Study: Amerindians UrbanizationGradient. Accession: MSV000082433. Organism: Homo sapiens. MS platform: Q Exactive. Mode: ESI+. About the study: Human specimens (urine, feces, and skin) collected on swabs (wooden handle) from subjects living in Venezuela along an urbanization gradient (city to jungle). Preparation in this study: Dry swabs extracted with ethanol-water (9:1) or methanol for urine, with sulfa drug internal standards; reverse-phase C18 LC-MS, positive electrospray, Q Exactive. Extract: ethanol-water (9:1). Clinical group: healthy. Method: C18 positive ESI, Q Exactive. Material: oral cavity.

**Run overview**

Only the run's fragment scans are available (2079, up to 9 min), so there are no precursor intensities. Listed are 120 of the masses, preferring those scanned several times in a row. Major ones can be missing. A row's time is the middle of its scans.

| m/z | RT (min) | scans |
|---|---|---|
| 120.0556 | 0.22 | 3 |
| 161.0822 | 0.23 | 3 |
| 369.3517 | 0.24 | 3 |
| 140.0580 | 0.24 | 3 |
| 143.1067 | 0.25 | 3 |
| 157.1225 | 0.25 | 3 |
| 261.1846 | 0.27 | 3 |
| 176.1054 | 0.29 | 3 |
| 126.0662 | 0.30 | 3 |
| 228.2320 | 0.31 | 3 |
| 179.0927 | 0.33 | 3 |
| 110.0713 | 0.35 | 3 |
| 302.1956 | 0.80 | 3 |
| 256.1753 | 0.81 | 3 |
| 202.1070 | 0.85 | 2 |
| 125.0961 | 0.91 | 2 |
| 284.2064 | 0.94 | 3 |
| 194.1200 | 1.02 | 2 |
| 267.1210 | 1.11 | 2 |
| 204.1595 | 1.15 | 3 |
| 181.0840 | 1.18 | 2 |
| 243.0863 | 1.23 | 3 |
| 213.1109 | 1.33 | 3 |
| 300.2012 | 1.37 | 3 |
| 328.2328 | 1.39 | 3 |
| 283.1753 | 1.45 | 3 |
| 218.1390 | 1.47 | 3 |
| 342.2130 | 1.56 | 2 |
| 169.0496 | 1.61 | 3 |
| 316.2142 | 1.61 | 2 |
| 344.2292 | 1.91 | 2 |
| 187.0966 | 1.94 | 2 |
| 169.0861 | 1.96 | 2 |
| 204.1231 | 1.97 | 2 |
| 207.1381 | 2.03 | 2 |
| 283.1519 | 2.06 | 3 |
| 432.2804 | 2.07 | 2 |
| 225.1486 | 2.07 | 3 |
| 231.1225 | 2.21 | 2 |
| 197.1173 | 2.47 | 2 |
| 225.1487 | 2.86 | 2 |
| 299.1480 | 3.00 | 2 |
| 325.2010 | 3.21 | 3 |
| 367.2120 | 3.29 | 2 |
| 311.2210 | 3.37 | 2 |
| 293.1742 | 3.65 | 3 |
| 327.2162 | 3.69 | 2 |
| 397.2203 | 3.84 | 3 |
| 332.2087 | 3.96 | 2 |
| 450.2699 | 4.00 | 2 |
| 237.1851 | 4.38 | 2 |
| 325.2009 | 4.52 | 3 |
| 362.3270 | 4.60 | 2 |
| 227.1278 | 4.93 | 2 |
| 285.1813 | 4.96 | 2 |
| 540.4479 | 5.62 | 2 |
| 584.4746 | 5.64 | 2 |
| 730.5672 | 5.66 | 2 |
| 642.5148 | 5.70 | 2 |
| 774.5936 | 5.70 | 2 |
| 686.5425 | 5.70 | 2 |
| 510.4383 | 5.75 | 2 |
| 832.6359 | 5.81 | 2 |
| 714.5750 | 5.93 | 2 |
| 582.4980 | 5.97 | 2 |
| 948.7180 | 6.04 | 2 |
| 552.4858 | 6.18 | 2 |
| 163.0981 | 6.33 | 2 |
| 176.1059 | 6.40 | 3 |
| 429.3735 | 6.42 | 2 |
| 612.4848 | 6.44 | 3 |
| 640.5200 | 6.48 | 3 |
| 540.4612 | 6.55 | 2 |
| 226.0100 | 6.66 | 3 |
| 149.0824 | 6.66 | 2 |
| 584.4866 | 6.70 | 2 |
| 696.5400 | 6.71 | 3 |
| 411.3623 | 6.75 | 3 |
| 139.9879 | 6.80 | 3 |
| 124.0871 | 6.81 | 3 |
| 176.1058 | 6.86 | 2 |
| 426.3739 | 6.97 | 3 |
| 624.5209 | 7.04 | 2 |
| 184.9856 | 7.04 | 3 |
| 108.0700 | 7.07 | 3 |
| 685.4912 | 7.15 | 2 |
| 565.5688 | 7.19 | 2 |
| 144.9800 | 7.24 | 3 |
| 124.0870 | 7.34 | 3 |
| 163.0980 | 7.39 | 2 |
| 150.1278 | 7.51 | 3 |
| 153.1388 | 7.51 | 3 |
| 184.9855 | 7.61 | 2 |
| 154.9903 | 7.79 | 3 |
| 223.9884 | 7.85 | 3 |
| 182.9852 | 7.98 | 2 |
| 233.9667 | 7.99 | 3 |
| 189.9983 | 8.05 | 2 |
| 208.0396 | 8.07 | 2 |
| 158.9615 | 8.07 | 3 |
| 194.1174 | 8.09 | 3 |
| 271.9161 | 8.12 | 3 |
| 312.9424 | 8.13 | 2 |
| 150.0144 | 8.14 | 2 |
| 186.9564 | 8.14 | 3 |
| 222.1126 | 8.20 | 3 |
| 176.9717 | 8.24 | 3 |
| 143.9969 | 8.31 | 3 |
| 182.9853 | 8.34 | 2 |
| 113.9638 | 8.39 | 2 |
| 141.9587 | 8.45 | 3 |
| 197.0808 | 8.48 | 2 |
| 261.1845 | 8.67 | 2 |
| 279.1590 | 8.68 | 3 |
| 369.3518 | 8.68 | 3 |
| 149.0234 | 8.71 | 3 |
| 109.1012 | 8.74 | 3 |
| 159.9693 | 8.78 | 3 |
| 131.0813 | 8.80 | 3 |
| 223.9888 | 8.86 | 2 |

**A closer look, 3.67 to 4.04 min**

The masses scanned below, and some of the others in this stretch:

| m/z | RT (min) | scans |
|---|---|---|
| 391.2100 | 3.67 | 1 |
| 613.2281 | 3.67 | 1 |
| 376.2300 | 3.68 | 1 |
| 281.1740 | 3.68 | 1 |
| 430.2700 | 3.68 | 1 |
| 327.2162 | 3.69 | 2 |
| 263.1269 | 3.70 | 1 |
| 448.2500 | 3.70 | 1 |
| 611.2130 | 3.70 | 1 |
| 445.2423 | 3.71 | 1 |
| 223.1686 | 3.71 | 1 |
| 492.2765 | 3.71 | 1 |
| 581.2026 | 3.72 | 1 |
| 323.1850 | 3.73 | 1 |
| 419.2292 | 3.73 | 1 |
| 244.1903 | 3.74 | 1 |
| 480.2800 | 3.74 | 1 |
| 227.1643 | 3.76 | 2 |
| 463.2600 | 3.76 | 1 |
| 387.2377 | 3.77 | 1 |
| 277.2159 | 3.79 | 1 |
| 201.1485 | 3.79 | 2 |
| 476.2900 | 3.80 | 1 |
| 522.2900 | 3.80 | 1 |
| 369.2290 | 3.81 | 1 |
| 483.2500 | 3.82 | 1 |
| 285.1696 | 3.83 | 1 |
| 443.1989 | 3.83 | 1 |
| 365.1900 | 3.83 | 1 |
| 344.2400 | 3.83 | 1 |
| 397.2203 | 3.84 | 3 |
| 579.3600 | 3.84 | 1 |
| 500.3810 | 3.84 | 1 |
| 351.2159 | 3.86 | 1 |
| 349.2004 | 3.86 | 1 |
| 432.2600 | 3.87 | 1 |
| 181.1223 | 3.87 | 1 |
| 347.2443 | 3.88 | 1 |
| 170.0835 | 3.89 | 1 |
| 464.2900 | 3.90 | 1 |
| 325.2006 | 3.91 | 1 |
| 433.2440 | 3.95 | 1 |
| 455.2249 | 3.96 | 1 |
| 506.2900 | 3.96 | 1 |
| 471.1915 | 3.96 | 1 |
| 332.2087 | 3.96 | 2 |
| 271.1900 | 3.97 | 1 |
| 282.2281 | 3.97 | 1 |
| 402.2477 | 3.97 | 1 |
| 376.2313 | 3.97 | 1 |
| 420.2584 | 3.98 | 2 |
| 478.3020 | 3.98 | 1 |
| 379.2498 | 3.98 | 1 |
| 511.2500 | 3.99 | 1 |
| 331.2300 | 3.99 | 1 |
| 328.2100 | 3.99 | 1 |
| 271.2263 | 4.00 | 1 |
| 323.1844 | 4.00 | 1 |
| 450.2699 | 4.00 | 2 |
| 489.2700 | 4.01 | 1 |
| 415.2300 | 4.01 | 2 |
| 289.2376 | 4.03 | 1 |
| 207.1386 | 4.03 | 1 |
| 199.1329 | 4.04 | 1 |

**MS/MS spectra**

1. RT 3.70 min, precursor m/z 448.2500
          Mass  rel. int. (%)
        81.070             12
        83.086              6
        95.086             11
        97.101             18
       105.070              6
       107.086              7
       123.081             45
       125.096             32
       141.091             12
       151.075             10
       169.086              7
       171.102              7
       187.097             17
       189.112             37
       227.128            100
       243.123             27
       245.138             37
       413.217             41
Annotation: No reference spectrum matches. No formula scored well. Small ions: 171.102 C9H15O3+, 107.086 C8H11+, 105.070 C8H9+, 97.101 C7H13+, 95.086 C7H11+, 83.086 C6H11+, 81.070 C6H9+.

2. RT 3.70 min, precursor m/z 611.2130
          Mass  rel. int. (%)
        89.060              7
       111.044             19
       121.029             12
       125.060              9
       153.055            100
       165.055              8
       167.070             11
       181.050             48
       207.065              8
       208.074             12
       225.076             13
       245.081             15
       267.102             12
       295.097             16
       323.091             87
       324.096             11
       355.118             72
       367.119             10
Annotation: C32H35O12+; most likely C32H34O12 as [M+H]+. No structure assigned. Estimated probability 0.83.
Ranked candidates for C32H34O12 [M+H]+: COc1cc(C(=O)C(CO)Oc2c(OC)cc(C3Oc4c(OC)cc(C=CC=O)cc4C3CO)cc2OC)cc(OC)c1O (in silico) 12%; something else 88%
Assigned peaks: 367.119: C21H19O6+; 355.118: C20H19O6+; 323.091: C19H15O5+; 295.097: C18H15O4+; 267.102: C17H15O3+; 245.081: C14H13O4+; 225.076: C11H13O5+; 208.074: C11H12O4+•; 207.065: C11H11O4+; 181.050: C9H9O4+; 167.070: C9H11O3+; 165.055: C9H9O3+; 153.055: C8H9O3+; 125.060: C7H9O2+; 121.029: C7H5O2+; 111.044: C6H7O2+; 89.060: C4H9O2+

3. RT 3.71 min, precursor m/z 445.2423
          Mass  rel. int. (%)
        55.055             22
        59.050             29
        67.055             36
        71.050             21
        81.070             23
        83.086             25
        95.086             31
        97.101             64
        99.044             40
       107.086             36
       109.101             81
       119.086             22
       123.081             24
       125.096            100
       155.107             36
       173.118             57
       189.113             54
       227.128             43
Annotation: Tentative composition C22H37O9+. Estimated probability 0.81.
Assigned peaks: 227.128: C12H19O4+; 189.113: C9H17O4+; 173.118: C9H17O3+; 155.107: C9H15O2+; 123.081: C8H11O+; 119.086: C9H11+; 109.101: C8H13+; 107.086: C8H11+; 99.044: C5H7O2+; 97.101: C7H13+; 95.086: C7H11+; 83.086: C6H11+; 81.070: C6H9+; 71.050: C4H7O+; 67.055: C5H7+; 59.050: C3H7O+; 55.055: C4H7+

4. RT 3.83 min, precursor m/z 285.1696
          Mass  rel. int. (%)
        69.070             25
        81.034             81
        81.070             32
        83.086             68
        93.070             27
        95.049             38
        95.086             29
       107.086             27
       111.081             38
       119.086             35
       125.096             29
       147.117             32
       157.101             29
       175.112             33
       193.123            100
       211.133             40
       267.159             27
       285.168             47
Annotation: C15H25O5+; most likely C15H24O5 as [M+H]+. No structure assigned. Estimated probability 0.71.
Ranked candidates for C15H24O5 [M+H]+: O=C(CCCCCCCc1ccco1)OCC(O)CO (in silico) 11%; CCC=CCC1C(=O)CCC1CC(=O)OCC(O)CO 10%; something else 79%
Assigned peaks: 285.168: C15H25O5+ (precursor); 267.159: C15H23O4+; 211.133: C12H19O3+; 193.123: C12H17O2+; 175.112: C12H15O+; 157.101: C12H13+; 147.117: C11H15+; 119.086: C9H11+; 111.081: C7H11O+; 107.086: C8H11+; 95.086: C7H11+; 95.049: C6H7O+; 93.070: C7H9+; 83.086: C6H11+; 81.070: C6H9+; 81.034: C5H5O+; 69.070: C5H9+

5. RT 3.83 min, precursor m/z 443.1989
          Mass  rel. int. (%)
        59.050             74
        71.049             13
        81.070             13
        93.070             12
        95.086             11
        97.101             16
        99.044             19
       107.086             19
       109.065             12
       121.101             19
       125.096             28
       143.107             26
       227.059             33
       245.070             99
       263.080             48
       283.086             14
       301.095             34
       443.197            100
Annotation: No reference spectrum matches. No formula scored well. Small ions: 107.086 C8H11+, 97.101 C7H13+, 95.086 C7H11+, 93.070 C7H9+, 81.070 C6H9+, 59.050 C3H7O+.

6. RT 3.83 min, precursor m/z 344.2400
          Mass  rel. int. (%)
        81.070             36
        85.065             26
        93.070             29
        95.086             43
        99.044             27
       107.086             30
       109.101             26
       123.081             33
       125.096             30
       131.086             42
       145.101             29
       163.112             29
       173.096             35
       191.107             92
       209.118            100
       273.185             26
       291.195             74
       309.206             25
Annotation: Tentative composition C16H35NNaO5+. Another ion of the same compound would help confirm this. Estimated probability 0.86.
Assigned peaks: 163.112: C11H15O+; 145.101: C11H13+; 131.086: C10H11+; 123.081: C8H11O+; 109.101: C8H13+; 107.086: C8H11+; 99.044: C5H7O2+; 95.086: C7H11+; 93.070: C7H9+; 85.065: C5H9O+; 81.070: C6H9+

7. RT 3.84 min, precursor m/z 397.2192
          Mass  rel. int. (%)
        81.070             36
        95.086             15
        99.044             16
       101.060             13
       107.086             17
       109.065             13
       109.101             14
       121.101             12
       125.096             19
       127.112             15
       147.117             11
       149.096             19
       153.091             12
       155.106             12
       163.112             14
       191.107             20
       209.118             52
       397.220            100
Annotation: Tentative composition C21H33O7+. Another ion of the same compound would help confirm this. Estimated probability 0.63.
Assigned peaks: 397.220: C21H33O7+ (precursor); 209.118: C12H17O3+; 191.107: C12H15O2+; 163.112: C11H15O+; 155.106: C9H15O2+; 153.091: C9H13O2+; 149.096: C10H13O+; 147.117: C11H15+; 127.112: C8H15O+; 109.101: C8H13+; 109.065: C7H9O+; 107.086: C8H11+; 101.060: C5H9O2+; 99.044: C5H7O2+; 95.086: C7H11+; 81.070: C6H9+

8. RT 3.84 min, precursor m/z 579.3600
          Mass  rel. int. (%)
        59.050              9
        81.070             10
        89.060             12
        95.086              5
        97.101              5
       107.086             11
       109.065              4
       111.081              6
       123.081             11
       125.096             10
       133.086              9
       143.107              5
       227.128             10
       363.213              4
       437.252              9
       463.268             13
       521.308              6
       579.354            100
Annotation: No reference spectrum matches. No formula scored well. Small ions: 107.086 C8H11+, 97.101 C7H13+, 95.086 C7H11+, 89.060 C4H9O2+, 81.070 C6H9+, 59.050 C3H7O+. Possible markers: 89.060 (polyethylene glycol unit).

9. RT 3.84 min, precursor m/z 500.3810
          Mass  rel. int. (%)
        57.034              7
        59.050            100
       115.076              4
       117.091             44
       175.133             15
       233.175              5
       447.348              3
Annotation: Likely PPG (8), CC(O)COC(C)COC(C)COC(C)COC(C)COC(C)COC(C)COC(C)CO (C24H50O9, [M+NH4]+). Estimated probability 0.72. Likely class: Organooxygen compounds.
Ranked candidates for C24H50O9 [M+NH4]+: PPG (8), CC(O)COC(C)COC(C)COC(C)COC(C)COC(C)COC(C)COC(C)CO 72%; CC(O)COC(C)COC(C)COC(C)COCC(C)OCC(C)OCC(C)OCC(C)O 6%; something else 22%
Assigned peaks: 233.175: C12H25O4+; 175.133: C9H19O3+; 117.091: C6H13O2+; 59.050: C3H7O+; 57.034: C3H5O+

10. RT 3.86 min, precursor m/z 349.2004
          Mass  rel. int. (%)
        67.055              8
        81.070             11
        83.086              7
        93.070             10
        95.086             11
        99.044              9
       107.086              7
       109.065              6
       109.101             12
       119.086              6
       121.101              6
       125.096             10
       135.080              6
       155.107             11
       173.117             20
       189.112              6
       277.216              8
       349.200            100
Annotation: Tentative composition C18H30NaO5+. Estimated probability 0.67.
Assigned peaks: 349.200: C18H30NaO5+ (precursor); 189.112: C9H17O4+; 173.117: C9H17O3+; 155.107: C9H15O2+; 135.080: C9H11O+; 119.086: C9H11+; 109.101: C8H13+; 109.065: C7H9O+; 107.086: C8H11+; 99.044: C5H7O2+; 95.086: C7H11+; 93.070: C7H9+; 83.086: C6H11+; 81.070: C6H9+; 67.055: C5H7+

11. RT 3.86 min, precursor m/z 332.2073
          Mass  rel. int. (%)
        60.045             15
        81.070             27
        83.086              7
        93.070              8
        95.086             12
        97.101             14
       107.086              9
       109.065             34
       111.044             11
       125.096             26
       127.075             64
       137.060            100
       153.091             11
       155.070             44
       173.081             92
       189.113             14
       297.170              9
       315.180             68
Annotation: Ion formula C16H30NO6+; adduct and structure open. This scan alone may not settle the call. Estimated probability 0.91.
Assigned peaks: 315.180: C16H27O6+; 297.170: C16H25O5+; 189.113: C9H17O4+; 173.081: C8H13O4+; 155.070: C8H11O3+; 153.091: C9H13O2+; 137.060: C8H9O2+; 127.075: C7H11O2+; 111.044: C6H7O2+; 109.065: C7H9O+; 107.086: C8H11+; 97.101: C7H13+; 95.086: C7H11+; 93.070: C7H9+; 83.086: C6H11+; 81.070: C6H9+

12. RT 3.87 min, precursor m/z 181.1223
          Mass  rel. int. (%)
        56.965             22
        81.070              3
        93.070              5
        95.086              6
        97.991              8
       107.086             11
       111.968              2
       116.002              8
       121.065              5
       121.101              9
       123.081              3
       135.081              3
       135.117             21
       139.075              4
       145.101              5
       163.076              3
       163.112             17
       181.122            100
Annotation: [M+H]+ of C11H16O2; best candidate, uncertain: Dihydroactinidiolide, CC1(C)CCCC2(C)OC(=O)C=C12. Estimated probability 0.53.
Ranked candidates for C11H16O2 [M+H]+: Dihydroactinidiolide, CC1(C)CCCC2(C)OC(=O)C=C12 53%; 6,6,8-trimethyl-2-oxabicyclo[3.3.1]non-7-en-3-one, CC1=CC(C)(C)C2CC(=O)OC1C2 3%; 5-(but-3-en-1-yl)-3-propylfuran-2(5H)-one, C=CCCC1C=C(CCC)C(=O)O1 3%; something else 41%
Assigned peaks: 181.122: C11H17O2+ (precursor); 163.112: C11H15O+; 145.101: C11H13+; 139.075: C8H11O2+; 135.117: C10H15+; 135.081: C9H11O+; 123.081: C8H11O+; 121.065: C8H9O+; 107.086: C8H11+; 95.086: C7H11+; 93.070: C7H9+; 81.070: C6H9+

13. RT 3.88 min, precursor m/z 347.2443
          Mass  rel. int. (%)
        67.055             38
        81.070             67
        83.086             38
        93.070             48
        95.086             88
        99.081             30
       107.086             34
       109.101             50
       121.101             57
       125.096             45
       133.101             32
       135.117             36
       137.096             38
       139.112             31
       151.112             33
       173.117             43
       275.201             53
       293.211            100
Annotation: Tentatively the lipid FA 18:1;O4 (C18H34O6, [M+H]+). Estimated probability 0.51.
Assigned peaks: 293.211: C18H29O3+; 275.201: C18H27O2+; 173.117: C9H17O3+; 151.112: C10H15O+; 139.112: C9H15O+; 137.096: C9H13O+; 135.117: C10H15+; 133.101: C10H13+; 109.101: C8H13+; 107.086: C8H11+; 99.081: C6H11O+; 95.086: C7H11+; 93.070: C7H9+; 83.086: C6H11+; 81.070: C6H9+; 67.055: C5H7+

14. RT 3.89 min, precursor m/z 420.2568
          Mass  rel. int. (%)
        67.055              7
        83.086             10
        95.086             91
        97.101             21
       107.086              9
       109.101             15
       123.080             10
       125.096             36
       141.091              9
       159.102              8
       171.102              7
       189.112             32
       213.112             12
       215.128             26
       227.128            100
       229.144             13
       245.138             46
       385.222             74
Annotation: Tentative composition C20H38NO8+.
Assigned peaks: 385.222: C20H33O7+; 245.138: C12H21O5+; 229.144: C12H21O4+; 227.128: C12H19O4+; 215.128: C11H19O4+; 213.112: C11H17O4+; 189.112: C9H17O4+; 171.102: C9H15O3+; 159.102: C8H15O3+; 141.091: C8H13O2+; 123.080: C8H11O+; 109.101: C8H13+; 107.086: C8H11+; 97.101: C7H13+; 95.086: C7H11+; 83.086: C6H11+; 67.055: C5H7+

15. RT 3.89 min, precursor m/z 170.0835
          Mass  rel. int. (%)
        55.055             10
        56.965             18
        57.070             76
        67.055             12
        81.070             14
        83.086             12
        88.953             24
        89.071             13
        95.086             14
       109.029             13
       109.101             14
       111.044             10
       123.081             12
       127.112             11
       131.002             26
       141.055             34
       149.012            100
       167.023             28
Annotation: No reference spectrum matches. No formula scored well. Small ions: 67.055 C5H7+, 57.070 C4H9+, 55.055 C4H7+.

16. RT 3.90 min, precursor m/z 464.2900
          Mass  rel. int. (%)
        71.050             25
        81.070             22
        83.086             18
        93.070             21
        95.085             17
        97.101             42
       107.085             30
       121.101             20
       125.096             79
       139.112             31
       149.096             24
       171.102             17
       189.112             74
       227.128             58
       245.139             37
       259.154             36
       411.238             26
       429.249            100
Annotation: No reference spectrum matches. No formula scored well. Small ions: 107.085 C8H11+, 97.101 C7H13+, 95.085 C7H11+, 93.070 C7H9+, 83.086 C6H11+, 81.070 C6H9+, 71.050 C4H7O+.

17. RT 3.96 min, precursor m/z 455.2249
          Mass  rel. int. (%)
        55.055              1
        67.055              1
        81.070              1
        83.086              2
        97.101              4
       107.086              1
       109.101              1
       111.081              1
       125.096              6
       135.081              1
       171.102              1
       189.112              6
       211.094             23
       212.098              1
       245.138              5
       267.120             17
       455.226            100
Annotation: Tentative composition C21H36NaO9+.
Assigned peaks: 455.226: C21H36NaO9+ (precursor); 267.120: C12H20NaO5+; 245.138: C12H21O5+; 211.094: C9H16NaO4+; 189.112: C9H17O4+; 171.102: C9H15O3+; 107.086: C8H11+; 97.101: C7H13+; 83.086: C6H11+

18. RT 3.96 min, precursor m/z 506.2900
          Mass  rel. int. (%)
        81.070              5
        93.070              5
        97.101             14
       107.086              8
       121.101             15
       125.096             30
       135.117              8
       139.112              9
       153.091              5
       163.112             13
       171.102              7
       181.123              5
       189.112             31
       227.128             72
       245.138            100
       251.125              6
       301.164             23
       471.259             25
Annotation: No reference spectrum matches. No formula scored well. Small ions: 135.117 C10H15+, 107.086 C8H11+, 97.101 C7H13+, 93.070 C7H9+, 81.070 C6H9+.

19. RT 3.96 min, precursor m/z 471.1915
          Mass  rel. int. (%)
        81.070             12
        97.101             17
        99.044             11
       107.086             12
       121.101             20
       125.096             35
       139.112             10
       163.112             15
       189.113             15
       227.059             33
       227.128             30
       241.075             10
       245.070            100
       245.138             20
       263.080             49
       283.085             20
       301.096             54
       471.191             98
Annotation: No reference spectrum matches. Ranked ion formulas (unconfirmed): C28H27N2O5+, score 0.08. Small ions: 107.086 C8H11+, 97.101 C7H13+, 81.070 C6H9+.

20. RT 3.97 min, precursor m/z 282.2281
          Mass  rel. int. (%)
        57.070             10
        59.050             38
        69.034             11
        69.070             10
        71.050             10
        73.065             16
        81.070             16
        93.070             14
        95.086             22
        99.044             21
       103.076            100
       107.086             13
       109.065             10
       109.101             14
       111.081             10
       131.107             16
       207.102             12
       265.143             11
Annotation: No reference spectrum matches. No formula scored well. Small ions: 81.070 C6H9+, 71.050 C4H7O+, 69.070 C5H9+, 69.034 C4H5O+, 59.050 C3H7O+, 57.070 C4H9+.

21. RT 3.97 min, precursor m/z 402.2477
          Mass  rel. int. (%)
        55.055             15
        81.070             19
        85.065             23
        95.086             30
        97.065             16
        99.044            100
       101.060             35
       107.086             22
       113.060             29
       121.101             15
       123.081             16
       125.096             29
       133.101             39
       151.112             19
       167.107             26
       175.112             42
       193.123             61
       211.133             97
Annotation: C20H36NO7+; most likely C20H32O7 as [M+NH4]+. No structure assigned. Estimated probability 0.77.
Assigned peaks: 211.133: C12H19O3+; 193.123: C12H17O2+; 175.112: C12H15O+; 167.107: C10H15O2+; 151.112: C10H15O+; 133.101: C10H13+; 123.081: C8H11O+; 113.060: C6H9O2+; 107.086: C8H11+; 101.060: C5H9O2+; 99.044: C5H7O2+; 97.065: C6H9O+; 95.086: C7H11+; 85.065: C5H9O+; 81.070: C6H9+; 55.055: C4H7+

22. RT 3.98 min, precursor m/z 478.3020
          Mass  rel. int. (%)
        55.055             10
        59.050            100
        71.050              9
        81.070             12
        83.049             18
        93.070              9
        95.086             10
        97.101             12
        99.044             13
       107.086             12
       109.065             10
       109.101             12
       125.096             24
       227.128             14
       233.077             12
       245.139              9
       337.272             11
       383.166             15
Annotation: C23H44NO9+; most likely C23H40O9 as [M+NH4]+. No structure assigned. Estimated probability 0.86.
Assigned peaks: 337.272: C21H37O3+; 245.139: C12H21O5+; 227.128: C12H19O4+; 109.101: C8H13+; 109.065: C7H9O+; 107.086: C8H11+; 99.044: C5H7O2+; 97.101: C7H13+; 95.086: C7H11+; 93.070: C7H9+; 83.049: C5H7O+; 81.070: C6H9+; 71.050: C4H7O+; 59.050: C3H7O+; 55.055: C4H7+

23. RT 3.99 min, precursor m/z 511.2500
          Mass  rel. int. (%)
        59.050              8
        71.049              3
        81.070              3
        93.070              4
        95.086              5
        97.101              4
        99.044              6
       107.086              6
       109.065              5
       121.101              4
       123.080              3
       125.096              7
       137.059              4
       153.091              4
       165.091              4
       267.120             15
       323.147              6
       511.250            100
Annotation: Tentative composition C24H40NaO10+. This scan alone may not settle the call. Estimated probability 0.67.
Assigned peaks: 511.250: C24H40NaO10+ (precursor); 323.147: C15H24NaO6+; 267.120: C12H20NaO5+; 165.091: C10H13O2+; 153.091: C9H13O2+; 137.059: C8H9O2+; 123.080: C8H11O+; 109.065: C7H9O+; 107.086: C8H11+; 99.044: C5H7O2+; 97.101: C7H13+; 95.086: C7H11+; 93.070: C7H9+; 81.070: C6H9+; 71.049: C4H7O+; 59.050: C3H7O+

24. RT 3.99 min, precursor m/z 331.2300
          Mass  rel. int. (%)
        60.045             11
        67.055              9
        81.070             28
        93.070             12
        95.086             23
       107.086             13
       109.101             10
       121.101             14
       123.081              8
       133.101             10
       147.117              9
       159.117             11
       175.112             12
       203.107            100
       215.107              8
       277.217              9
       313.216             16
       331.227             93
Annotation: Tentative composition C21H31O3+. Estimated probability 0.80.
Assigned peaks: 331.227: C21H31O3+ (precursor); 313.216: C21H29O2+; 277.217: C18H29O2+; 215.107: C14H15O2+; 203.107: C13H15O2+; 175.112: C12H15O+; 159.117: C12H15+; 147.117: C11H15+; 133.101: C10H13+; 123.081: C8H11O+; 109.101: C8H13+; 107.086: C8H11+; 95.086: C7H11+; 93.070: C7H9+; 81.070: C6H9+; 67.055: C5H7+

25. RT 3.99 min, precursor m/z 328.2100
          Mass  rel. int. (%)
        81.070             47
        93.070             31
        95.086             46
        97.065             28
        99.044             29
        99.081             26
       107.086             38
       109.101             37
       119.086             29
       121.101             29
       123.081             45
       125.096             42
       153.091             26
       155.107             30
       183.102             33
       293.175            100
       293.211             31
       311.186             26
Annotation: Tentative composition C17H30NO5+. Estimated probability 0.59.
Assigned peaks: 311.186: C17H27O5+; 293.175: C17H25O4+; 183.102: C10H15O3+; 155.107: C9H15O2+; 153.091: C9H13O2+; 123.081: C8H11O+; 119.086: C9H11+; 109.101: C8H13+; 107.086: C8H11+; 99.081: C6H11O+; 99.044: C5H7O2+; 97.065: C6H9O+; 95.086: C7H11+; 93.070: C7H9+; 81.070: C6H9+

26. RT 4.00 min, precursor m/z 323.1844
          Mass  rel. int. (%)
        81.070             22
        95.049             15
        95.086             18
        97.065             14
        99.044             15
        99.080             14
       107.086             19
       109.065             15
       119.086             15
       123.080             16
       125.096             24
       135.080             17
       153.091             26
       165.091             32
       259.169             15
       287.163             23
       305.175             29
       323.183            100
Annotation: Tentative composition C18H27O5+. This scan alone may not settle the call. Estimated probability 0.80.
Assigned peaks: 323.183: C18H27O5+ (precursor); 305.175: C18H25O4+; 287.163: C18H23O3+; 259.169: C17H23O2+; 165.091: C10H13O2+; 153.091: C9H13O2+; 135.080: C9H11O+; 123.080: C8H11O+; 119.086: C9H11+; 109.065: C7H9O+; 107.086: C8H11+; 99.080: C6H11O+; 99.044: C5H7O2+; 97.065: C6H9O+; 95.086: C7H11+; 95.049: C6H7O+; 81.070: C6H9+

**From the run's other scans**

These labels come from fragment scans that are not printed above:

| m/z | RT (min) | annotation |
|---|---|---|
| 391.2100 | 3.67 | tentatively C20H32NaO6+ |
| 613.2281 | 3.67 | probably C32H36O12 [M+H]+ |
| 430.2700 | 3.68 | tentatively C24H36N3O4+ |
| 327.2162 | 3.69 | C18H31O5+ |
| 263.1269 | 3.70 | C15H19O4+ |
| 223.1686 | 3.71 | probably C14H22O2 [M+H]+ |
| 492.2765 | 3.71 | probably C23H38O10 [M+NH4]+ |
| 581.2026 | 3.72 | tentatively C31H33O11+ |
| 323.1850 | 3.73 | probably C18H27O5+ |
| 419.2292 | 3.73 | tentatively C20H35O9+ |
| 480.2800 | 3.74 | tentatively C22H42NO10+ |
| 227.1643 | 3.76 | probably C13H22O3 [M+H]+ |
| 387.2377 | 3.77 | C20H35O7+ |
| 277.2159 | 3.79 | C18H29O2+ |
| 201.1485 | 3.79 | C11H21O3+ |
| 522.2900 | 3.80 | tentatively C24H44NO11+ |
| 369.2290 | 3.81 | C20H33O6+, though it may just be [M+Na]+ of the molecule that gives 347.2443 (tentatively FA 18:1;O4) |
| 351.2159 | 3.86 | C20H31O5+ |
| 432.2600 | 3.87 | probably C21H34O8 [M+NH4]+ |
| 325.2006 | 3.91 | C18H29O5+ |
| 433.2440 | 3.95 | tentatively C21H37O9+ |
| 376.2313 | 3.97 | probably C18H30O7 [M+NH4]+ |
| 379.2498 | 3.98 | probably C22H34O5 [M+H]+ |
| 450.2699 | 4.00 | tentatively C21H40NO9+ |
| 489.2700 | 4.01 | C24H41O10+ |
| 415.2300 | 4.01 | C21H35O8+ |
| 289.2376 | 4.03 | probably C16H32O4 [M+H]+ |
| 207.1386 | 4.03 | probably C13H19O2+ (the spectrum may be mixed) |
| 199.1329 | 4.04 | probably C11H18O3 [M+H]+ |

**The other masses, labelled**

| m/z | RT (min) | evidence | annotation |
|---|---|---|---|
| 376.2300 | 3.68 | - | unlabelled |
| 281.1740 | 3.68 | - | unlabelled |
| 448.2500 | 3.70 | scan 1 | unlabelled |
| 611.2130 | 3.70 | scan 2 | probably C32H34O12 [M+H]+ |
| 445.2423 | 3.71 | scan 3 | tentatively C22H37O9+ |
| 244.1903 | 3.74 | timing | probably [M+NH4]+ of the molecule that gives 227.1643 (C13H22O3) |
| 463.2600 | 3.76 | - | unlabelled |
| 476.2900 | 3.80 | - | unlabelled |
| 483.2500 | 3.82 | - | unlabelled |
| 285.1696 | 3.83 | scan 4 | probably C15H24O5 [M+H]+ |
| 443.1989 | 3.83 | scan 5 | unlabelled |
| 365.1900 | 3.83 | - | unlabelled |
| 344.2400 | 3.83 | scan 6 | tentatively C16H35NNaO5+ |
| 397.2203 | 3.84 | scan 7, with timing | probably [M+H-H2O]+ of the molecule that gives 432.2600 (C21H34O8) |
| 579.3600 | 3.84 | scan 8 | unlabelled |
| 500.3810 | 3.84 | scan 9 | likely PPG (8), C24H50O9 [M+NH4]+, usually a lab contaminant |
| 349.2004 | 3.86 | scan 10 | tentatively C18H30NaO5+ |
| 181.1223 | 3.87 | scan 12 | tentatively Dihydroactinidiolide, C11H16O2 [M+H]+ |
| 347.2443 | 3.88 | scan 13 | tentatively FA 18:1;O4, C18H34O6 [M+H]+ |
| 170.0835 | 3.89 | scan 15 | unlabelled |
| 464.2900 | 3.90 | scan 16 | unlabelled |
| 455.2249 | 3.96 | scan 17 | tentatively C21H36NaO9+ |
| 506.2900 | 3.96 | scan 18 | unlabelled |
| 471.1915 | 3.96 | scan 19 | unlabelled |
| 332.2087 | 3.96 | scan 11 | probably C16H30NO6+ |
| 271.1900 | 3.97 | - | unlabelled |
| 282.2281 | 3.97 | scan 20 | unlabelled |
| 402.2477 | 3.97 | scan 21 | probably C20H32O7 [M+NH4]+ |
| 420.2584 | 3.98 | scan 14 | tentatively C20H38NO8+ |
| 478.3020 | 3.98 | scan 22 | probably C23H40O9 [M+NH4]+ |
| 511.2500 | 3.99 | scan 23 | tentatively C24H40NaO10+ |
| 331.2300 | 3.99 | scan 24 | tentatively C21H31O3+ |
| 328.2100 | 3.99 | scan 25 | tentatively C17H30NO5+ |
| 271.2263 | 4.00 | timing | probably [M+H-H2O]+ of the molecule that gives 289.2376 (C16H32O4) |
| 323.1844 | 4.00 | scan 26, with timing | probably [M+H-2H2O]+ of the molecule that gives 376.2313 (C18H30O7) |

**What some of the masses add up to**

- At 3.76 min, 2 masses probably come from one molecule, C13H22O3: 227.1643 [M+H]+ and 244.1903 [M+NH4]+.
- At 3.87 min, 2 masses probably come from one molecule, C21H34O8: 432.2600 [M+NH4]+ and 397.2203 [M+H-H2O]+.
- At 3.97 min, 2 masses probably come from one molecule, C18H30O7: 376.2313 [M+NH4]+ and 323.1844 [M+H-2H2O]+.
- At 4.03 min, 2 masses probably come from one molecule, C16H32O4: 289.2376 [M+H]+ and 271.2263 [M+H-H2O]+.